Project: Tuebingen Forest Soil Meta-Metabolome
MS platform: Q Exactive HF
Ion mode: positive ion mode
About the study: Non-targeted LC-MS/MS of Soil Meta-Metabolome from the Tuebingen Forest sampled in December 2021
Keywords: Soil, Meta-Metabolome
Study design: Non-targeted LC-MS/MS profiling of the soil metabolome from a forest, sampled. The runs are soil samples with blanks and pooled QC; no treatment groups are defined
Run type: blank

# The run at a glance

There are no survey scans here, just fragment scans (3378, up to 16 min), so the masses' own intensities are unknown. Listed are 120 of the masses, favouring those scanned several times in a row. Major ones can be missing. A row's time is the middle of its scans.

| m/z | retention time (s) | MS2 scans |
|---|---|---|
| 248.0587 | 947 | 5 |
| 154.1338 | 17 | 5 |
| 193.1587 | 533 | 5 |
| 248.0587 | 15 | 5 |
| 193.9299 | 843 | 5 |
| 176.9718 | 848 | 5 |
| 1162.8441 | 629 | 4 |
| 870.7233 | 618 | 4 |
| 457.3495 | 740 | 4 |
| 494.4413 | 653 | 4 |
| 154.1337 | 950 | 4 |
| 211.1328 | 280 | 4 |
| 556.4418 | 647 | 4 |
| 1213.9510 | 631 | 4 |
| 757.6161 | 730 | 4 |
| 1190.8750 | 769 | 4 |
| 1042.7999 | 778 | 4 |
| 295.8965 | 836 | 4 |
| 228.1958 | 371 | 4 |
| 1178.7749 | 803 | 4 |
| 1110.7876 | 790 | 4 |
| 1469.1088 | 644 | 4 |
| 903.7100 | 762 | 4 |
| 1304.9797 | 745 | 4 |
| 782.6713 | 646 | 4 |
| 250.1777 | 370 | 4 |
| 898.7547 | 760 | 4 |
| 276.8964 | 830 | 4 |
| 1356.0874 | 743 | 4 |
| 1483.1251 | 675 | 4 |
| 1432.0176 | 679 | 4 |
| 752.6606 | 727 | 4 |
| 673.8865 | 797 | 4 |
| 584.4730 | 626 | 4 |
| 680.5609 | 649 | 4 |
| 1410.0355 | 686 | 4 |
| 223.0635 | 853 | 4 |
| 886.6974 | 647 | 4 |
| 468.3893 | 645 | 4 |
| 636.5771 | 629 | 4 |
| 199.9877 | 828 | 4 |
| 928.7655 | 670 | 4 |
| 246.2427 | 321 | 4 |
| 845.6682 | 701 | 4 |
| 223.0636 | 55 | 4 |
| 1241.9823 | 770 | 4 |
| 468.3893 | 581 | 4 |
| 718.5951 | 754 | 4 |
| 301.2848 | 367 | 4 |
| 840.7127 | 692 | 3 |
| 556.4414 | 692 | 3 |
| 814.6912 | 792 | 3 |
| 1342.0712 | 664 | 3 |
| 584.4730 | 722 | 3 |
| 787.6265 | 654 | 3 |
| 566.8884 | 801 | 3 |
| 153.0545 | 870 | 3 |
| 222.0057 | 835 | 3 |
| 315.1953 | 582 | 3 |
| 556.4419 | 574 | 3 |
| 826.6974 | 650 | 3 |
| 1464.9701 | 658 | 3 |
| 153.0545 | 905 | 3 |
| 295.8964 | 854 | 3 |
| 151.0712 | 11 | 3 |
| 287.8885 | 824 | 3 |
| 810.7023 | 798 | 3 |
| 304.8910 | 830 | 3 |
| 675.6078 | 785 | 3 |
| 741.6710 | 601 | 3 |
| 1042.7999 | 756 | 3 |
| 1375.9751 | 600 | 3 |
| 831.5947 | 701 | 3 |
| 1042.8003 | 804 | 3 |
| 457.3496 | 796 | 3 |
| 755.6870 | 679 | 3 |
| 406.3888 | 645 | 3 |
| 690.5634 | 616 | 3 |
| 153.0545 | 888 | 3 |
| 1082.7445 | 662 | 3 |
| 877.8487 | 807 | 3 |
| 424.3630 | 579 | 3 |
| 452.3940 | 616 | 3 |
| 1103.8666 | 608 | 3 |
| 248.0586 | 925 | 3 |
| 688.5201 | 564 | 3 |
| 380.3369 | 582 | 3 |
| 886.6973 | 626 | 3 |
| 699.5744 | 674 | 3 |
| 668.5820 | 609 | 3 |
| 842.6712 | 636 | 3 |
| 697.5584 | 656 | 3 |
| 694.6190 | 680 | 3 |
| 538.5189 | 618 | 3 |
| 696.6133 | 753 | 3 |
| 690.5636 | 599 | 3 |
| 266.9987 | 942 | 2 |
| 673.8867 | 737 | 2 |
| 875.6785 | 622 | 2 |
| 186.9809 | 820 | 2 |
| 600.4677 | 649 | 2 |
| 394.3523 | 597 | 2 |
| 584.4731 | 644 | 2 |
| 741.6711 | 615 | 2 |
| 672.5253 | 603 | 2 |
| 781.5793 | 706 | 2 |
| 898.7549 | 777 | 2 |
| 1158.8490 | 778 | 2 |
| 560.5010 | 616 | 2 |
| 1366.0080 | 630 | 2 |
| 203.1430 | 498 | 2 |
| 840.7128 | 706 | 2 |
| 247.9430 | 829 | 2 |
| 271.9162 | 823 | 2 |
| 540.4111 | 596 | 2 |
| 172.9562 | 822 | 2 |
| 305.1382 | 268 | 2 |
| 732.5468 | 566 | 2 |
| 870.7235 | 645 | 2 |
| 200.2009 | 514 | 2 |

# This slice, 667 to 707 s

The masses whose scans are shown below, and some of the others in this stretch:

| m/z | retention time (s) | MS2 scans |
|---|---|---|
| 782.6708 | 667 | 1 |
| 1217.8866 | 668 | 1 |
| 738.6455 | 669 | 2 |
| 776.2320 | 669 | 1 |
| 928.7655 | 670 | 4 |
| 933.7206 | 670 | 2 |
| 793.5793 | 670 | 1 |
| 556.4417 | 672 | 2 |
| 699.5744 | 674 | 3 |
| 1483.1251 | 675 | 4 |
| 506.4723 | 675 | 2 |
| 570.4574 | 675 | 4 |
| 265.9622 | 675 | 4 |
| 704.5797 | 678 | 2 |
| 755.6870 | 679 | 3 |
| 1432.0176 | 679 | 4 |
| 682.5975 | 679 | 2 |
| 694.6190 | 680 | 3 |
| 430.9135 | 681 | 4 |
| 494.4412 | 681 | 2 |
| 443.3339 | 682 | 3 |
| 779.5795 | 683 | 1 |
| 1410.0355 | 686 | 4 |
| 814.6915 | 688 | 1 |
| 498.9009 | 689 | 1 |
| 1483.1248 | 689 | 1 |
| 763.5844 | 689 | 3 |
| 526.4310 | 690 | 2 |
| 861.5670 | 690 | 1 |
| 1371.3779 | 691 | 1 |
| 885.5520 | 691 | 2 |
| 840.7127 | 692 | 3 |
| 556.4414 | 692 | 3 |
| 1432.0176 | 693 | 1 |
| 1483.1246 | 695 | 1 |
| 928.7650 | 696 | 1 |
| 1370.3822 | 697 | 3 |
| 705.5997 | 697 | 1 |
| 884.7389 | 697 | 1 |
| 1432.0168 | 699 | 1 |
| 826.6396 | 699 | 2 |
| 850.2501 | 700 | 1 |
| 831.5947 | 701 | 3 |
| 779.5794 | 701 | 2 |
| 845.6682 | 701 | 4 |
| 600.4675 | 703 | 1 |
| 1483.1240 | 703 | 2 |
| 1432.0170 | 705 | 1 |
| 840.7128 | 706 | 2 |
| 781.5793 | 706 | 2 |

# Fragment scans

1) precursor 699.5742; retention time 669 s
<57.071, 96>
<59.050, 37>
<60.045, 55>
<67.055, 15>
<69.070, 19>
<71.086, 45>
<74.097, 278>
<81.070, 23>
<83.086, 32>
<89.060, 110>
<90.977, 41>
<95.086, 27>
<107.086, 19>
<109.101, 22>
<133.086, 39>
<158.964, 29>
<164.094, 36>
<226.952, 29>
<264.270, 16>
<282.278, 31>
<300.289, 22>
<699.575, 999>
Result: Best ion formula, uncertain: C39H80NaO8+. This ion alone may not settle the call.

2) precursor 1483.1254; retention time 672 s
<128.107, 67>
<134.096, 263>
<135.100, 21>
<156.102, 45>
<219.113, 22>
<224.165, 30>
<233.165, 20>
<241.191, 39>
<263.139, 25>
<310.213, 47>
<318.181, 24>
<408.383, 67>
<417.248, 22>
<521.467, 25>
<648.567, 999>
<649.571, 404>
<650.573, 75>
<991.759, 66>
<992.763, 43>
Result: By mass alone: 134.096 C9H12N+, 128.107 C7H14NO+.

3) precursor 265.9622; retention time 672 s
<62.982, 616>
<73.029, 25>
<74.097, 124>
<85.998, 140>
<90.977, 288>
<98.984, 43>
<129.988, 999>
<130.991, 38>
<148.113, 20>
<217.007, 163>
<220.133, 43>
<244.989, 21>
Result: Reads as inorganic or metal-containing ion.

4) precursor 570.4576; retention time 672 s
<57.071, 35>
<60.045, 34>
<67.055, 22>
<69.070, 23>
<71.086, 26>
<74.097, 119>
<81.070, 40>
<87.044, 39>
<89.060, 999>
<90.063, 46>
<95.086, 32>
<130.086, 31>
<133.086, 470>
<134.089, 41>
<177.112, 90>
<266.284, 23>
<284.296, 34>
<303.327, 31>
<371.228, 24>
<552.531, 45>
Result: C29H64NO9+; most likely C29H60O9 as [M+NH4]+. No structure assigned. Class: Organooxygen compounds.
Fragment ions:
- 177.112 = C8H17O4+
- 133.086 = C6H13O3+
- 89.060 = C4H9O2+
- 81.070 = C6H9+
Ranked candidates for C29H60O9 [M+NH4]+:
- CCCCCCCCCCCCCOCCOCCOCCOCCOCCOCCOCCOCCO 19%
- none of these 81%

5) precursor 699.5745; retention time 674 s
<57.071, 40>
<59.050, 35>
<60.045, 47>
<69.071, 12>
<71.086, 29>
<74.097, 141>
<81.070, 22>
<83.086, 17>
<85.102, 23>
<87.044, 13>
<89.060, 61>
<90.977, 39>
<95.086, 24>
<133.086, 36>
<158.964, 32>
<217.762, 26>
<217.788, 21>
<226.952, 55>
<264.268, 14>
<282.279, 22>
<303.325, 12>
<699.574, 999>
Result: Best ion formula, uncertain: C39H80NaO8+. This ion alone may not settle the call.

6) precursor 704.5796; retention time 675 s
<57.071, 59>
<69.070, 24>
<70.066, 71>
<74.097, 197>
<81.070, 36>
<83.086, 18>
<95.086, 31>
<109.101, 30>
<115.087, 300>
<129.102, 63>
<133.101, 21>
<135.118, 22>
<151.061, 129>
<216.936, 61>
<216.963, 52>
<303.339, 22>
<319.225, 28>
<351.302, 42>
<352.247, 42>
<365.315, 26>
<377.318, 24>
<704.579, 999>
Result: By mass alone: 135.118 C10H15+, 133.101 C10H13+, 129.102 C6H13N2O+, 115.087 C5H11N2O+, 109.101 C8H13+, 95.086 C7H11+, 81.070 C6H9+, 74.097 C4H12N+, 70.066 C4H8N+, 69.070 C5H9+. Possible markers: 70.066 (proline immonium).

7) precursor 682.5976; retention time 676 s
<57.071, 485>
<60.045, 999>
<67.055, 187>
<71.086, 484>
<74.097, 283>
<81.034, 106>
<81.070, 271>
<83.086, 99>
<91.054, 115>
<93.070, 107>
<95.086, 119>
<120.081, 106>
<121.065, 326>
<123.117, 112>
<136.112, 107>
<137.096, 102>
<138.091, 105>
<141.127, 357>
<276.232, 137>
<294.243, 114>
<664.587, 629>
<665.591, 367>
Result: Probably Cer 41:2;O5, C41H79NO6, as [M+H]+.
Fragment ions:
- 664.587 = C41H78NO5+ (loss of H2O)
- 276.232 = C18H30NO+
- 141.127 = C9H17O+
- 138.091 = C8H12NO+
- 137.096 = C9H13O+
- 136.112 = C9H14N+
- 123.117 = C9H15+
- 121.065 = C8H9O+
- 120.081 = C8H10N+
- 95.086 = C7H11+
- 93.070 = C7H9+
- 91.054 = C7H7+
- 83.086 = C6H11+
- 81.070 = C6H9+
- 81.034 = C5H5O+
- 74.097 = C4H12N+
- 71.086 = C5H11+
- 67.055 = C5H7+
- 60.045 = C2H6NO+
- 57.071 = C4H9+

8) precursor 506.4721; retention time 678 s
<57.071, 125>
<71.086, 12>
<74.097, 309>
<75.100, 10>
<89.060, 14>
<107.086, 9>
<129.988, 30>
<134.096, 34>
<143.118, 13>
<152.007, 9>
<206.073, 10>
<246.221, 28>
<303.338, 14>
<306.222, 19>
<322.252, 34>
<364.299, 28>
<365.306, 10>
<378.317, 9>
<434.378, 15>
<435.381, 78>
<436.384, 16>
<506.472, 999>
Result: By mass alone: 134.096 C9H12N+, 74.097 C4H12N+.

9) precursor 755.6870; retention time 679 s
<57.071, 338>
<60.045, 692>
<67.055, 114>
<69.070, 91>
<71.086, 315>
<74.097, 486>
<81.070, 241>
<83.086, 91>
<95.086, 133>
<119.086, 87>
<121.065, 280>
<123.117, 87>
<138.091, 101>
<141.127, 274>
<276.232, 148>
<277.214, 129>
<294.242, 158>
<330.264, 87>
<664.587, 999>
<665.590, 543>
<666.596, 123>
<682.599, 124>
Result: By mass alone: 141.127 C9H17O+, 138.091 C8H12NO+, 123.117 C9H15+, 121.065 C8H9O+, 119.086 C9H11+, 95.086 C7H11+, 83.086 C6H11+, 81.070 C6H9+, 74.097 C4H12N+, 71.086 C5H11+, 69.070 C5H9+, 67.055 C5H7+.

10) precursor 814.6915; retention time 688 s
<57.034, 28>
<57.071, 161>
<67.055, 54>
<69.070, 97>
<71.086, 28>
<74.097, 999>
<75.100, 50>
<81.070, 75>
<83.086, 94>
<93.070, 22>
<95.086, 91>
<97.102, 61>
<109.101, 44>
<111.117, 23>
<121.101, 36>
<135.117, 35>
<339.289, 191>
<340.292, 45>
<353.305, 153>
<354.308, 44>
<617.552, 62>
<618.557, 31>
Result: Best ion formula, uncertain: C51H92NO6+.
Fragment ions:
- 617.552 = C40H73O4+
- 109.101 = C8H13+
- 97.102 = C7H13+
- 95.086 = C7H11+
- 83.086 = C6H11+
- 81.070 = C6H9+
- 69.070 = C5H9+
- 67.055 = C5H7+
- 57.071 = C4H9+

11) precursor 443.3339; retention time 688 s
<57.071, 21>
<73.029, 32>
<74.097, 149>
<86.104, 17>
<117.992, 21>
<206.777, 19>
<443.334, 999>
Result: Ion formula C23H48NaO6+; adduct and structure open. This ion alone may not settle the call.

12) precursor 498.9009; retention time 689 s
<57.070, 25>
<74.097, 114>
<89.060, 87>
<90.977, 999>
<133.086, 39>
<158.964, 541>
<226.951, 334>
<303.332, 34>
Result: Reads as salt cluster ion.

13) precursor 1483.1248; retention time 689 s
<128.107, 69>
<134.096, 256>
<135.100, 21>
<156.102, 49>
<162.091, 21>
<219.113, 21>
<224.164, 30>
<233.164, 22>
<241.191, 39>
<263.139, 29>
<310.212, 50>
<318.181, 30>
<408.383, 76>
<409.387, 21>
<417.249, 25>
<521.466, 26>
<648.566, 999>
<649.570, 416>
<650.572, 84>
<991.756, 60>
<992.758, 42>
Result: By mass alone: 134.096 C9H12N+, 128.107 C7H14NO+.

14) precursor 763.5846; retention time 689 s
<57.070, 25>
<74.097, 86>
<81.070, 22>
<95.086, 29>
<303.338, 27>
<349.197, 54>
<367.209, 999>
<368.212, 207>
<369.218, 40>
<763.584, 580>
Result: C47H80NaO6+; most likely C47H80O6 as [M+Na]+. No structure assigned.

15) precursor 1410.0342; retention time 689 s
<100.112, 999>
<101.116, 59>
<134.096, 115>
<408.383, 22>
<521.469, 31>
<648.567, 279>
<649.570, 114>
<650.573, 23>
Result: By mass alone: 134.096 C9H12N+, 100.112 C6H14N+.

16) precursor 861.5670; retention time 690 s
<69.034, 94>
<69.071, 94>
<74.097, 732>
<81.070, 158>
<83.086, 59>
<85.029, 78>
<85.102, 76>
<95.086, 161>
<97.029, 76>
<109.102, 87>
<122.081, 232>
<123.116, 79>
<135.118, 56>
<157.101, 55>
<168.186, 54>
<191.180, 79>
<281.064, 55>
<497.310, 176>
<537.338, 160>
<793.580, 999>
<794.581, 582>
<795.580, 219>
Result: By mass alone: 157.101 C12H13+, 135.118 C10H15+, 122.081 C4H12NO3+, 109.102 C8H13+, 97.029 C5H5O2+, 95.086 C7H11+, 85.102 C6H13+, 85.029 C4H5O2+, 83.086 C6H11+, 81.070 C6H9+, 74.097 C4H12N+, 69.034 C4H5O+.

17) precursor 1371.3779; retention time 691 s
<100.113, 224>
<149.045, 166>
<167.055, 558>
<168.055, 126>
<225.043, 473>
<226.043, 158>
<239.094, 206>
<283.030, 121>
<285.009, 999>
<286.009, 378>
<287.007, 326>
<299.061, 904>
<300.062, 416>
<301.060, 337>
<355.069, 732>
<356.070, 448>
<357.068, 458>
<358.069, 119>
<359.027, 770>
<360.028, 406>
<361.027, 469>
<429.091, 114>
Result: Reads as siloxane background ion.

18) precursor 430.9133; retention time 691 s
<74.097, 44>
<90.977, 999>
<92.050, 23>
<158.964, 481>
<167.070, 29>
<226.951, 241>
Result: Reads as salt cluster ion.

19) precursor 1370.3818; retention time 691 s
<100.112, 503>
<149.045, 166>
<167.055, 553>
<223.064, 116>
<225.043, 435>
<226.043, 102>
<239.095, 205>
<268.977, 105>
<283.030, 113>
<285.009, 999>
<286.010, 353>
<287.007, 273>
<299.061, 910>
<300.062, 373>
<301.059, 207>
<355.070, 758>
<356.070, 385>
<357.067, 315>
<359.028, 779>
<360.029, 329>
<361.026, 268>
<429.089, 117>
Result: Reads as siloxane background ion.

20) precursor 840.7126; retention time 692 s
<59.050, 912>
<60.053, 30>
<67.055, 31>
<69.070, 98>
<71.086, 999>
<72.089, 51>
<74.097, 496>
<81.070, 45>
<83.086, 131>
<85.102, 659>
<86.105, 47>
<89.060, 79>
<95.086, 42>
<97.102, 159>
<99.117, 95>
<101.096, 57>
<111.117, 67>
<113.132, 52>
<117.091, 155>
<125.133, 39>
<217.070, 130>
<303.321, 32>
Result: By mass alone: 117.091 C6H13O2+, 113.132 C8H17+, 111.117 C8H15+, 101.096 C6H13O+, 99.117 C7H15+, 97.102 C7H13+, 85.102 C6H13+, 83.086 C6H11+, 74.097 C4H12N+, 71.086 C5H11+, 69.070 C5H9+.

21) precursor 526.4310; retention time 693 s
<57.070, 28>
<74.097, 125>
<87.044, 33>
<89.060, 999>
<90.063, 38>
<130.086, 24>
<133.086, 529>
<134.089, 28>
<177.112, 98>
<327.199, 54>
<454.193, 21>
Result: Best ion formula, uncertain: C27H60NO8+. Class: Organooxygen compounds.
Ranked candidates for C27H56O8 [M+NH4]+:
- CCCCCCCCCCCCCOCCOCCOCCOCCOCCOCCOCCO 24%
- CC(C)CCCCCCCCCCOCCOCCOCCOCCOCCOCCOCCO 3%
- CCCCCCCCCCCC(C)OCCOCCOCCOCCOCCOCCOCCO (in silico) 3%
- none of these 70%

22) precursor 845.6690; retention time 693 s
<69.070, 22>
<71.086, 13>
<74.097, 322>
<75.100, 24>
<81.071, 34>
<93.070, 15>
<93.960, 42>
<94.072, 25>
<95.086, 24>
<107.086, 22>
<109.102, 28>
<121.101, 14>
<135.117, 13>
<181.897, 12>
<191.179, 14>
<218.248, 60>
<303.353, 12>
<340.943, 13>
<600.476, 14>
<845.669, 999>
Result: By mass alone: 109.102 C8H13+, 95.086 C7H11+, 74.097 C4H12N+, 69.070 C5H9+.

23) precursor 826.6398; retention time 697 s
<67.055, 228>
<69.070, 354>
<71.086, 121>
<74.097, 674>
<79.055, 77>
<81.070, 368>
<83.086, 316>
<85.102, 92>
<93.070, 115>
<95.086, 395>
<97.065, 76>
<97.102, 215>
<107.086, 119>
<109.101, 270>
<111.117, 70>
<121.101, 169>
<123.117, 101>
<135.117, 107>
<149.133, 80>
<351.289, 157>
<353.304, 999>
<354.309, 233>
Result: By mass alone: 149.133 C11H17+, 135.117 C10H15+, 123.117 C9H15+, 121.101 C9H13+, 111.117 C8H15+, 109.101 C8H13+, 107.086 C8H11+, 97.102 C7H13+, 97.065 C6H9O+, 95.086 C7H11+, 93.070 C7H9+, 85.102 C6H13+, 83.086 C6H11+, 81.070 C6H9+, 79.055 C6H7+, 74.097 C4H12N+, 71.086 C5H11+, 69.070 C5H9+, 67.055 C5H7+.

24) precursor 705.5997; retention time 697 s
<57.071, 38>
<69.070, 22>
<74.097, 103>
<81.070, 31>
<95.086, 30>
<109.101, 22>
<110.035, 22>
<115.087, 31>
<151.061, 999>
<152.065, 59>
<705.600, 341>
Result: Best ion formula, uncertain: C42H82NaO6+. This ion alone may not settle the call.
Fragment ions:
- 705.600 = C42H82NaO6+ precursor
- 151.061 = C5H11O5+

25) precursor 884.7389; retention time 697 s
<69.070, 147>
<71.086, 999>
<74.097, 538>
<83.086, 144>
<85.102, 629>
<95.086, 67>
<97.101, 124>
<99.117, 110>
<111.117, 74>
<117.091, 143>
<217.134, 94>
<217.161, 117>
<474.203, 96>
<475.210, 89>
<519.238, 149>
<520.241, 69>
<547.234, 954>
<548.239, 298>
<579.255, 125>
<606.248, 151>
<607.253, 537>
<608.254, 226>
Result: By mass alone: 117.091 C6H13O2+, 111.117 C8H15+, 99.117 C7H15+, 97.101 C7H13+, 95.086 C7H11+, 85.102 C6H13+, 83.086 C6H11+, 74.097 C4H12N+, 71.086 C5H11+, 69.070 C5H9+.

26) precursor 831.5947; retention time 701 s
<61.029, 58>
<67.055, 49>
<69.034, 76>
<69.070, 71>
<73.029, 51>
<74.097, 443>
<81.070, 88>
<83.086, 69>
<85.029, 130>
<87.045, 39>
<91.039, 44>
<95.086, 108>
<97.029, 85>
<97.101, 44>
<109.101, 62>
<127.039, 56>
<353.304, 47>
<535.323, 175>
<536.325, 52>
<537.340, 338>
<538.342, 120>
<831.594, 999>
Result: By mass alone: 127.039 C6H7O3+, 109.101 C8H13+, 97.101 C7H13+, 97.029 C5H5O2+, 95.086 C7H11+, 91.039 C3H7O3+, 87.045 C4H7O2+, 85.029 C4H5O2+, 83.086 C6H11+, 81.070 C6H9+, 74.097 C4H12N+, 73.029 C3H5O2+, 69.070 C5H9+, 69.034 C4H5O+, 67.055 C5H7+, 61.029 C2H5O2+.

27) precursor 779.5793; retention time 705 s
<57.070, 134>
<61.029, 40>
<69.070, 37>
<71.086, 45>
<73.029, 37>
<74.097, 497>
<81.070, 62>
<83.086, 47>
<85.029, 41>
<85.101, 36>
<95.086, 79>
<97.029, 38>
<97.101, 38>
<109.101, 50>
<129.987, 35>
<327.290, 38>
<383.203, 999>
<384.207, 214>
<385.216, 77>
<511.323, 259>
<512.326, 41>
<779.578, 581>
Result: Ion formula C47H80NaO7+; adduct and structure open.

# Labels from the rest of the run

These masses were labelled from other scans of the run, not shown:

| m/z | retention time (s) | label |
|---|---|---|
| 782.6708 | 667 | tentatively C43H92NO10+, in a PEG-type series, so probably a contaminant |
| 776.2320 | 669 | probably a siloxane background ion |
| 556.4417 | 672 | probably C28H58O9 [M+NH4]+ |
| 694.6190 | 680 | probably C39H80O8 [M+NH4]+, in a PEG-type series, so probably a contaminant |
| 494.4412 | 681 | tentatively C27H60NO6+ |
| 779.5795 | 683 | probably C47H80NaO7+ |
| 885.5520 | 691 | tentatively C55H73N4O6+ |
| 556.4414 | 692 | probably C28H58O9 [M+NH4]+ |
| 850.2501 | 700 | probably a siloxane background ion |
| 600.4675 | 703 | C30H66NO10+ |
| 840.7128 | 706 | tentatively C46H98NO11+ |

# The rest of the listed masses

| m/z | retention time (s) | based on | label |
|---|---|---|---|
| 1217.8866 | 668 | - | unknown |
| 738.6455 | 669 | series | probably a PEG-type polymer or detergent, in a series 44.026 Da apart in neutral mass |
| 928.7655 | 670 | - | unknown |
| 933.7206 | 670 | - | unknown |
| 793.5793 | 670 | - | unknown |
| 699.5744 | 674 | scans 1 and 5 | tentatively C39H80NaO8+ |
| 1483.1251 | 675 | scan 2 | unknown |
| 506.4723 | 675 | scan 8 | unknown |
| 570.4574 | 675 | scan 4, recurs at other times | probably C29H60O9 [M+NH4]+ (perhaps background, or a peak's tail) |
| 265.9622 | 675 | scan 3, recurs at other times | probably an inorganic or metal-containing ion (perhaps background, or a peak's tail) |
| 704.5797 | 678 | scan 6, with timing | probably [M+Na]+ of the molecule that gives 682.5975 (likely Cer 41:2;O5) |
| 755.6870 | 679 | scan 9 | unknown |
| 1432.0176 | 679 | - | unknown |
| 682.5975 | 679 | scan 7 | likely Cer 41:2;O5, C41H79NO6 [M+H]+ |
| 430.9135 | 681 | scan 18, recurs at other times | probably a salt cluster ion (perhaps background, or a peak's tail) |
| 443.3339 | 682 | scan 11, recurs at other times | probably C23H48NaO6+ (perhaps background, or a peak's tail) |
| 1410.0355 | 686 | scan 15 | unknown |
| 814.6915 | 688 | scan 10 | tentatively C51H92NO6+ |
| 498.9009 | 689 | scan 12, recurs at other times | probably a salt cluster ion (perhaps background, or a peak's tail) |
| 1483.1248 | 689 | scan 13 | unknown |
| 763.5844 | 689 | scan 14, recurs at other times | probably C47H80O6 [M+Na]+ (perhaps background, or a peak's tail) |
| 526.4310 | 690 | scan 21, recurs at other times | tentatively C27H60NO8+ (perhaps background, or a peak's tail) |
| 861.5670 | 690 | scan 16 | unknown |
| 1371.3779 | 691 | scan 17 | probably a siloxane background ion |
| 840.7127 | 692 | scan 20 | unknown |
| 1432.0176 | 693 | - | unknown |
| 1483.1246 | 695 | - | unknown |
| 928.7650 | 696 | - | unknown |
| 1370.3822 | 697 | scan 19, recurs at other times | probably a siloxane background ion (perhaps background, or a peak's tail) |
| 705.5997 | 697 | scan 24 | tentatively C42H82NaO6+ |
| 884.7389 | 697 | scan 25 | unknown |
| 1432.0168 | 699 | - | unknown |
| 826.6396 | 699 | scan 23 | unknown |
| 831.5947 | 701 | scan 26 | unknown |
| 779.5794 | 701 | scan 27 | probably C47H80NaO7+ |
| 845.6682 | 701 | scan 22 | unknown |
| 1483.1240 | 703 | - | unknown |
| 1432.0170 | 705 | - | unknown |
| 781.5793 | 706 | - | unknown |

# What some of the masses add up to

- At 679 s, 2 masses probably come from one molecule, likely Cer 41:2;O5 (C41H79NO6): 682.5975 [M+H]+ and 704.5797 [M+Na]+.